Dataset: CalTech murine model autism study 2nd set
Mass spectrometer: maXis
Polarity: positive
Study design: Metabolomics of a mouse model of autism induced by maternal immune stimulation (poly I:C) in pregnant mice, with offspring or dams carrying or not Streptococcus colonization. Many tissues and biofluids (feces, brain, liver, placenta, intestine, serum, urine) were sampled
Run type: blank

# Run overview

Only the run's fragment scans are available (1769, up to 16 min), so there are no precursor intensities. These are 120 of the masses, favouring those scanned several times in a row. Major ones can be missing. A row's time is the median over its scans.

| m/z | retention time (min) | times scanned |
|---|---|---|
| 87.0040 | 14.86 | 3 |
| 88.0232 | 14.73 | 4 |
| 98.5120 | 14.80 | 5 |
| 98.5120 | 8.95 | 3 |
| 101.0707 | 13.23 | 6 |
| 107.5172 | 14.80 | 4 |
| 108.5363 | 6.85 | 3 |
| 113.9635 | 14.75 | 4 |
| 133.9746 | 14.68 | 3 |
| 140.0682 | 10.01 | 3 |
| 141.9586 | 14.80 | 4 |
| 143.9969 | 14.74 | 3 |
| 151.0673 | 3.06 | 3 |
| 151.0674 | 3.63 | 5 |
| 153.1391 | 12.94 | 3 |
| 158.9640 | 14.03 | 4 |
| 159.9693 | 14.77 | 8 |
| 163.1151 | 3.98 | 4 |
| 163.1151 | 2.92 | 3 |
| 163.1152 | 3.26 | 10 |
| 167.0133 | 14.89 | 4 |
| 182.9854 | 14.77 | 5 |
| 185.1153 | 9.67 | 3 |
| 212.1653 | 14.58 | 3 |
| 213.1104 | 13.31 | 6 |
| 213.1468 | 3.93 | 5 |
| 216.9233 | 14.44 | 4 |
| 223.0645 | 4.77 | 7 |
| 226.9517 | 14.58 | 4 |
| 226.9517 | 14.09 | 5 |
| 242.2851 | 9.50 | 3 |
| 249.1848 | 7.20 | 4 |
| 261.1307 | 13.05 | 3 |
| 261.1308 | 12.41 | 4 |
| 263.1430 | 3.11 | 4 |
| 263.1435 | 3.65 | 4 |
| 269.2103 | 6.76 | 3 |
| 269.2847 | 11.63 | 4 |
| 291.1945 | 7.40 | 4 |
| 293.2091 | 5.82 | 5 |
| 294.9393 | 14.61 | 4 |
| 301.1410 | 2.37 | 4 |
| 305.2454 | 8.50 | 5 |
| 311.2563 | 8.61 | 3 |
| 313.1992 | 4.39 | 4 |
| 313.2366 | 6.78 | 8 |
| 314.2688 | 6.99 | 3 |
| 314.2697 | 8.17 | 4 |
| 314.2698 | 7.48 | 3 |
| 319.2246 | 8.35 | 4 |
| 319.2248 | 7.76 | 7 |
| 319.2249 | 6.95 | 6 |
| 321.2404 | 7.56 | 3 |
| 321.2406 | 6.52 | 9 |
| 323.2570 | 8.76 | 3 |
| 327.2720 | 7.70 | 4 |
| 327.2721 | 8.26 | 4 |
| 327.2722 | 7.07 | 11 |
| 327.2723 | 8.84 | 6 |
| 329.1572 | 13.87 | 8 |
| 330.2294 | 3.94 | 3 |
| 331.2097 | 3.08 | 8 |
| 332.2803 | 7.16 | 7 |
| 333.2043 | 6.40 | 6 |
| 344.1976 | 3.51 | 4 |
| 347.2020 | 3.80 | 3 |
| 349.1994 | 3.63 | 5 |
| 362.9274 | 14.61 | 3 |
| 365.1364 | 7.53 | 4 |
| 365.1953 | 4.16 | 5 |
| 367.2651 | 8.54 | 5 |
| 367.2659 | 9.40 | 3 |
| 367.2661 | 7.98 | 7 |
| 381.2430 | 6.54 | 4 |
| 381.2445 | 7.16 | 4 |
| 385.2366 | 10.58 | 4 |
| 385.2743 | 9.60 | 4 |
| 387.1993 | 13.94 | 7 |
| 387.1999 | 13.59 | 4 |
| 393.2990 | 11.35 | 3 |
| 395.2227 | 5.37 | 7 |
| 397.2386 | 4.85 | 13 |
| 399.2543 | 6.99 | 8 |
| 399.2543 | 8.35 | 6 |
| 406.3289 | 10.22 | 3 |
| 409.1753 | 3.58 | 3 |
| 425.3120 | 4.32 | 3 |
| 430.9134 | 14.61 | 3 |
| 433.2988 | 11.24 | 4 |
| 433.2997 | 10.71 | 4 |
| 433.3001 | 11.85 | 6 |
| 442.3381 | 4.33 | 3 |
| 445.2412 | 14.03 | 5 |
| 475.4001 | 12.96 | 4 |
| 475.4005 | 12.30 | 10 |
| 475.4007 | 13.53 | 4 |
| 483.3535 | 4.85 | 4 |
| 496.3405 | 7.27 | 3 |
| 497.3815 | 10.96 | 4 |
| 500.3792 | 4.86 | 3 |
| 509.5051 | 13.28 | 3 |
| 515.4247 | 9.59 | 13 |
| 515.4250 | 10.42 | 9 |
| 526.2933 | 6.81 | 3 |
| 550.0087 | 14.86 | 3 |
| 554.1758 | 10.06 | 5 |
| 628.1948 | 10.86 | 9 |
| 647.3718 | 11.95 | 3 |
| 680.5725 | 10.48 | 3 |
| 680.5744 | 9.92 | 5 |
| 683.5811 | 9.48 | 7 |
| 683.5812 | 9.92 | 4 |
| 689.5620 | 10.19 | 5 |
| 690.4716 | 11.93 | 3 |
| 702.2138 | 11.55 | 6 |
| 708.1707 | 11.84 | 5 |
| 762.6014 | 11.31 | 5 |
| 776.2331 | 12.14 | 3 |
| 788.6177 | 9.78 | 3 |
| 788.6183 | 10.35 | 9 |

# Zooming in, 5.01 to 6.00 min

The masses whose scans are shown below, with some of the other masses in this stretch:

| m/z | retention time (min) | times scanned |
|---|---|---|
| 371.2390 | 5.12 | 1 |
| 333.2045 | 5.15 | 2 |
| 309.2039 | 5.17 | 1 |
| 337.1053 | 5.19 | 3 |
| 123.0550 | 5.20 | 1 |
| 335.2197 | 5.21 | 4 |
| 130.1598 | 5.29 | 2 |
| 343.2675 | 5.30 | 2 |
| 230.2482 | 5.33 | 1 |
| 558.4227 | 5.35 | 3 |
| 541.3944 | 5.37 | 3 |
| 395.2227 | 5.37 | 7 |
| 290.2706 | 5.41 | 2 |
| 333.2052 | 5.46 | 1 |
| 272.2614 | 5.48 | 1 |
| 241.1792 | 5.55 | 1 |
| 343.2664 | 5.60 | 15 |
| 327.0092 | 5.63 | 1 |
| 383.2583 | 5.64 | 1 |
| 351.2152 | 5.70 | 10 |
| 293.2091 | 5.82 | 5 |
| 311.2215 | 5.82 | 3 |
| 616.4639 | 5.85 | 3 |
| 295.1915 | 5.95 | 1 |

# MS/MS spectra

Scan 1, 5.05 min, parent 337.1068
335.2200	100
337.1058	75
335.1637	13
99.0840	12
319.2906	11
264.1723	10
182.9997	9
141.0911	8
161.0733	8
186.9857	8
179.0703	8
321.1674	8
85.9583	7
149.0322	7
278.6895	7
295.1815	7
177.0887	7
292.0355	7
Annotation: Unassigned.

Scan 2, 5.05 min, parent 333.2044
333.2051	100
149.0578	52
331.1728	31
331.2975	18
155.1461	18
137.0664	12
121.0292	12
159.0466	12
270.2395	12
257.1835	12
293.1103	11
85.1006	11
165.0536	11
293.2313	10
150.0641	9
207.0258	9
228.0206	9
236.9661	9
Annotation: Fragments with one fitting formula: 85.1006 C6H13+.

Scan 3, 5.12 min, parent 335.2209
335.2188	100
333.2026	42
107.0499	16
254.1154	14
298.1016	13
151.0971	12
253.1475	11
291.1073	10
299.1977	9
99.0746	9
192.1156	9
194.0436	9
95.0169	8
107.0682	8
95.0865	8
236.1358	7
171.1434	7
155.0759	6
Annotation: Best ion formula, uncertain: C18H32NaO4+. This ion alone may not settle the call.

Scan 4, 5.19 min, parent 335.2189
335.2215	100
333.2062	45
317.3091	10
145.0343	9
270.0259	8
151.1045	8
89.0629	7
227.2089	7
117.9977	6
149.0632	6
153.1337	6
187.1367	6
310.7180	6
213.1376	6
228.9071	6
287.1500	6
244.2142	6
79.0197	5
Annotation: Best ion formula, uncertain: C18H32NaO4+.

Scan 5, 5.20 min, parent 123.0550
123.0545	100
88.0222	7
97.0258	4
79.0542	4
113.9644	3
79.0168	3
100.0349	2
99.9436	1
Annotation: Best ion formula, uncertain: C6H7N2O+. This spectrum alone may not be enough to confirm it.

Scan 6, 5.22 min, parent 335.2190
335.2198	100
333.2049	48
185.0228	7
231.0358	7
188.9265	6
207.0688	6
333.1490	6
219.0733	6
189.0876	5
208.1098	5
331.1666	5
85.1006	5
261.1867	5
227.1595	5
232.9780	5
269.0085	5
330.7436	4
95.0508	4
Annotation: Best ion formula, uncertain: C18H32NaO4+.

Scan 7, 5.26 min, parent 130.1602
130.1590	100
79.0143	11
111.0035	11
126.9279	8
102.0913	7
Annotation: Best ion formula, uncertain: C8H20N+. This scan alone may not settle the call.

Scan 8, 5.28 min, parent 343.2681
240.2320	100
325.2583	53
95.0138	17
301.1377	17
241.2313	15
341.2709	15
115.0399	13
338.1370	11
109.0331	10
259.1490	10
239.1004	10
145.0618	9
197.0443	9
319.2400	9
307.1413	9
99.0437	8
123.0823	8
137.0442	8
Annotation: Precursor loses H2O to 325.2583. Fragments with one fitting formula: 115.0399 C5H7O3+, 95.0138 C5H3O2+. Candidate ion formulas, none certain: C17H35N4O3+, score 0.31.

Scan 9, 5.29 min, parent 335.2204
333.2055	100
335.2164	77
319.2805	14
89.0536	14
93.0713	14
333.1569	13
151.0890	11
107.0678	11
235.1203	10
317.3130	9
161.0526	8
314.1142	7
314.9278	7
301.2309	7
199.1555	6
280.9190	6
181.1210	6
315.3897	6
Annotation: Fragments with one fitting formula: 93.0713 C7H9+.

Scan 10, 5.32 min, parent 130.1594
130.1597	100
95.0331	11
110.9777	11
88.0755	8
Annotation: Best ion formula, uncertain: C8H20N+.

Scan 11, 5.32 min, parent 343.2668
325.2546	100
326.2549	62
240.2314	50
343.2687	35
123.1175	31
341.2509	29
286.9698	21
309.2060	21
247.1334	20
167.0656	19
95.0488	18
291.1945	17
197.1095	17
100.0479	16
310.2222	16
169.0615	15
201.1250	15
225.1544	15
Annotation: Precursor loses H2O to 325.2546. Fragments with one fitting formula: 123.1175 C9H15+.

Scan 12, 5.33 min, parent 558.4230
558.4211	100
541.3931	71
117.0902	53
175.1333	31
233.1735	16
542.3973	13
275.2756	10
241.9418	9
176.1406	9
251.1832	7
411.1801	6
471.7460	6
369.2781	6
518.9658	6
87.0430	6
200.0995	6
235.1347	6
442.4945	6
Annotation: Best ion formula, uncertain: C27H60NO10+. This ion alone may not settle the call.
Peak formulas, by exact mass:
- 87.0430 C4H7O2+
- 117.0902 C6H13O2+
- 175.1333 C9H19O3+
- 233.1735 C12H25O4+
- 235.1347 C14H19O3+
- 275.2756 C20H35+
- 541.3931 C27H57O10+ loss of NH3
- 558.4211 C27H60NO10+ precursor

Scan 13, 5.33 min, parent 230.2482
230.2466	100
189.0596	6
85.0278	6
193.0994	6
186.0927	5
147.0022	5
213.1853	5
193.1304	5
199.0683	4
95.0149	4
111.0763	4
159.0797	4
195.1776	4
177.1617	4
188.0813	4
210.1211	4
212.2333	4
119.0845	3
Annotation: Best ion formula, uncertain: C14H32NO+.

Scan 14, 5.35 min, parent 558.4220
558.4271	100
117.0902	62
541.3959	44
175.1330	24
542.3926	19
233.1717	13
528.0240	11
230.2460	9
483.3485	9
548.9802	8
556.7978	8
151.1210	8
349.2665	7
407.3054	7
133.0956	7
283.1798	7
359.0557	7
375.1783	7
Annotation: Best ion formula, uncertain: C27H60NO10+.
Peak formulas, by exact mass:
- 117.0902 C6H13O2+
- 175.1330 C9H19O3+
- 283.1798 C15H25NO4+•
- 541.3959 C27H57O10+ loss of NH3
- 542.3926 C26H56NO10+ loss of CH4
- 558.4271 C27H60NO10+ precursor
Possible structures for C27H56O10 [M+NH4]+ (probability):
- PPG (9), CC(O)COC(C)COC(C)COC(C)COC(C)COC(C)COC(C)COC(C)COC(C)CO 0.15
- something else 0.85

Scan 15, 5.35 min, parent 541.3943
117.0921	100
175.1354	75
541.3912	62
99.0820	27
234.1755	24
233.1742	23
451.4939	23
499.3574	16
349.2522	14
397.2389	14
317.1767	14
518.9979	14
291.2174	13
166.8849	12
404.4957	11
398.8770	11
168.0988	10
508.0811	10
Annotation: [M+H]+ of C27H56O10, probably PPG (9), CC(O)COC(C)COC(C)COC(C)COC(C)COC(C)COC(C)COC(C)COC(C)CO. Much of the strong signal is not assigned to this ion.

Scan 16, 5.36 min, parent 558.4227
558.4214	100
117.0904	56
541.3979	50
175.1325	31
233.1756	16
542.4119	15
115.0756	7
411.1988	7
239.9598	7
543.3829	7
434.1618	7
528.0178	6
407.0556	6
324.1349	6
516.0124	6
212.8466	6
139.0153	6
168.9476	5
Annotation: Comes out with scan 15, and together they fit one molecule, C27H56O10, as [M+H]+ there and [M+NH4]+ here. The ion is then C27H60NO10+.
Peak formulas, by exact mass:
- 115.0756 C6H11O2+
- 117.0904 C6H13O2+
- 175.1325 C9H19O3+
- 233.1756 C12H25O4+
- 541.3979 C27H57O10+ loss of NH3
- 558.4214 C27H60NO10+ precursor
Possible structures for C27H56O10 [M+NH4]+ (probability):
- PPG (9), CC(O)COC(C)COC(C)COC(C)COC(C)COC(C)COC(C)COC(C)COC(C)CO 0.15
- something else 0.85

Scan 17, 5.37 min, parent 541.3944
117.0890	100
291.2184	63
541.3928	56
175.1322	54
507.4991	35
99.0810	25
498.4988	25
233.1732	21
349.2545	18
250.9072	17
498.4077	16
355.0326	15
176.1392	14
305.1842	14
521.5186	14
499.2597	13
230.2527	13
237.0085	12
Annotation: Best ion formula, uncertain: C27H57O10+. Much of the strong signal is not assigned to this ion.

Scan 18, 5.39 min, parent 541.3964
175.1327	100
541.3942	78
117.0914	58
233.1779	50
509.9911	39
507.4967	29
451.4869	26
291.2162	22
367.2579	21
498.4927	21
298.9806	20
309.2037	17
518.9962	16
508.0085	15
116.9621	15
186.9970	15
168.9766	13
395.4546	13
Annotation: Best ion formula, uncertain: C27H57O10+. Much of the strong signal is not assigned to this ion.

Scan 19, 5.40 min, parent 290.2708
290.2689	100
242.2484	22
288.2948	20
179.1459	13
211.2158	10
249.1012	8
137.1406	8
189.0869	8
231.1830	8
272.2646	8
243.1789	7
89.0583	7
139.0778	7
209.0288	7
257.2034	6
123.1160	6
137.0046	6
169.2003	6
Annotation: Not annotated.

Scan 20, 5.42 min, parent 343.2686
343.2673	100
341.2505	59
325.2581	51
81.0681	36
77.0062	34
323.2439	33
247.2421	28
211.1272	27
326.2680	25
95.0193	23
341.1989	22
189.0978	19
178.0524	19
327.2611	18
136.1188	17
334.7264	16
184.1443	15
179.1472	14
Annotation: Precursor loses H2O to 325.2581.

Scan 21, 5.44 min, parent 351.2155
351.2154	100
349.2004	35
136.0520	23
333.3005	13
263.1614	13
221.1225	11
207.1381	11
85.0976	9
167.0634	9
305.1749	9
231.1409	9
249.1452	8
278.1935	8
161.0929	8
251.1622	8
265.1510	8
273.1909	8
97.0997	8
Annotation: Precursor loses C2H6O to 305.1749.

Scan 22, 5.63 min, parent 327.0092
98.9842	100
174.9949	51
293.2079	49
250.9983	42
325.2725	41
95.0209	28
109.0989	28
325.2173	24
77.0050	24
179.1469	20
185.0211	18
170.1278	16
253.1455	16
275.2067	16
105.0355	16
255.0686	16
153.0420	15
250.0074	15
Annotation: Best ion formula, uncertain: C9H19Cl3O4P+. This spectrum alone may not be enough to confirm it. Much of the strong signal is not assigned to this ion.

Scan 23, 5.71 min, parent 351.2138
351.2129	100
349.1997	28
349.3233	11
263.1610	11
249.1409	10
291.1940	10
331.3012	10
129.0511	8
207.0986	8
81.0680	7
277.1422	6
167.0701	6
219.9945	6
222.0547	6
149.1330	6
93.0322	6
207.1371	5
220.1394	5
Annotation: Precursor loses C2H4O2 to 291.1940. Fragments with one fitting formula: 149.1330 C11H17+.

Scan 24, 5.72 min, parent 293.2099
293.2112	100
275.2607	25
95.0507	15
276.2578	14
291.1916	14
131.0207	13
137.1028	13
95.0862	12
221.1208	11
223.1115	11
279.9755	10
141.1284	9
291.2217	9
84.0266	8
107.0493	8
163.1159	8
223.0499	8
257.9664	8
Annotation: Best ion formula, uncertain: C18H29O3+. This ion alone may not settle the call.

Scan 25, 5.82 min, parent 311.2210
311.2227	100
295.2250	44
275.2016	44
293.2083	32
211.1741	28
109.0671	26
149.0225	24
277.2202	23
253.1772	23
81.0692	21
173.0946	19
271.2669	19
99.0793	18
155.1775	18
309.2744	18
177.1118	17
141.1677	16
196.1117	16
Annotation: Best ion formula, uncertain: C18H31O4+. Much of the strong signal is not assigned to this ion.

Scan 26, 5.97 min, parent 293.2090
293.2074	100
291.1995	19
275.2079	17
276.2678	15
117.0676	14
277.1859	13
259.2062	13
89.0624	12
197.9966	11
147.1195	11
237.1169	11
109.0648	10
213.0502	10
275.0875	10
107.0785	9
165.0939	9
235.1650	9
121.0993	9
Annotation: Unassigned.

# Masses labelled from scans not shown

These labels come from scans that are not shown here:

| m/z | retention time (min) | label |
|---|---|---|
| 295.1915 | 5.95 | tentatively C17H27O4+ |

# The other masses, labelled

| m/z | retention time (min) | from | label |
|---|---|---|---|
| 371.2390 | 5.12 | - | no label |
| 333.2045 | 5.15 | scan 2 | no label |
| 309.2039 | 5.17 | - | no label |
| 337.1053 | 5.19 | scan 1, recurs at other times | no label (perhaps background, or a peak's tail) |
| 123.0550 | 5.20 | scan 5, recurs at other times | tentatively C6H7N2O+ (perhaps background, or a peak's tail) |
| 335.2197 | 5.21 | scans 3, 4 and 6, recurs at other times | tentatively C18H32NaO4+ (perhaps background, or a peak's tail) |
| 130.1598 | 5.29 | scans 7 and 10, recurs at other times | tentatively C8H20N+ (perhaps background, or a peak's tail) |
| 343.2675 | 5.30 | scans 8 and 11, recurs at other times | no label (perhaps background, or a peak's tail) |
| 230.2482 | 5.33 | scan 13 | tentatively C14H32NO+ |
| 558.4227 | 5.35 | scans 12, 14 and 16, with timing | probably [M+NH4]+ of the molecule that gives 541.3944 (likely PPG (9)), usually a lab contaminant |
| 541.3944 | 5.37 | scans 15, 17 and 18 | likely PPG (9), C27H56O10 [M+H]+ (the spectrum may be mixed), usually a lab contaminant |
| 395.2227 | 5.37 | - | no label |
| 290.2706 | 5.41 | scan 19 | no label |
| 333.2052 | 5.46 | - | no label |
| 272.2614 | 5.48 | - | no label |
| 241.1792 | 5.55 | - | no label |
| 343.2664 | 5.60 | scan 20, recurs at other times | no label (perhaps background, or a peak's tail) |
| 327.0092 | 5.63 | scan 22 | tentatively C9H19Cl3O4P+ (the spectrum may be mixed) |
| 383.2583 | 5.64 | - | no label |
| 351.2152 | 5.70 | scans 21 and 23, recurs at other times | no label (perhaps background, or a peak's tail) |
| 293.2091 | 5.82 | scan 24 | tentatively C18H29O3+ |
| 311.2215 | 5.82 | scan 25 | tentatively C18H31O4+ (the spectrum may be mixed) |
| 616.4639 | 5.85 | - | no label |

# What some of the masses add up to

- At 5.37 min, 2 masses probably come from one molecule, likely PPG (9) (C27H56O10), usually a lab contaminant: 541.3944 [M+H]+ and 558.4227 [M+NH4]+.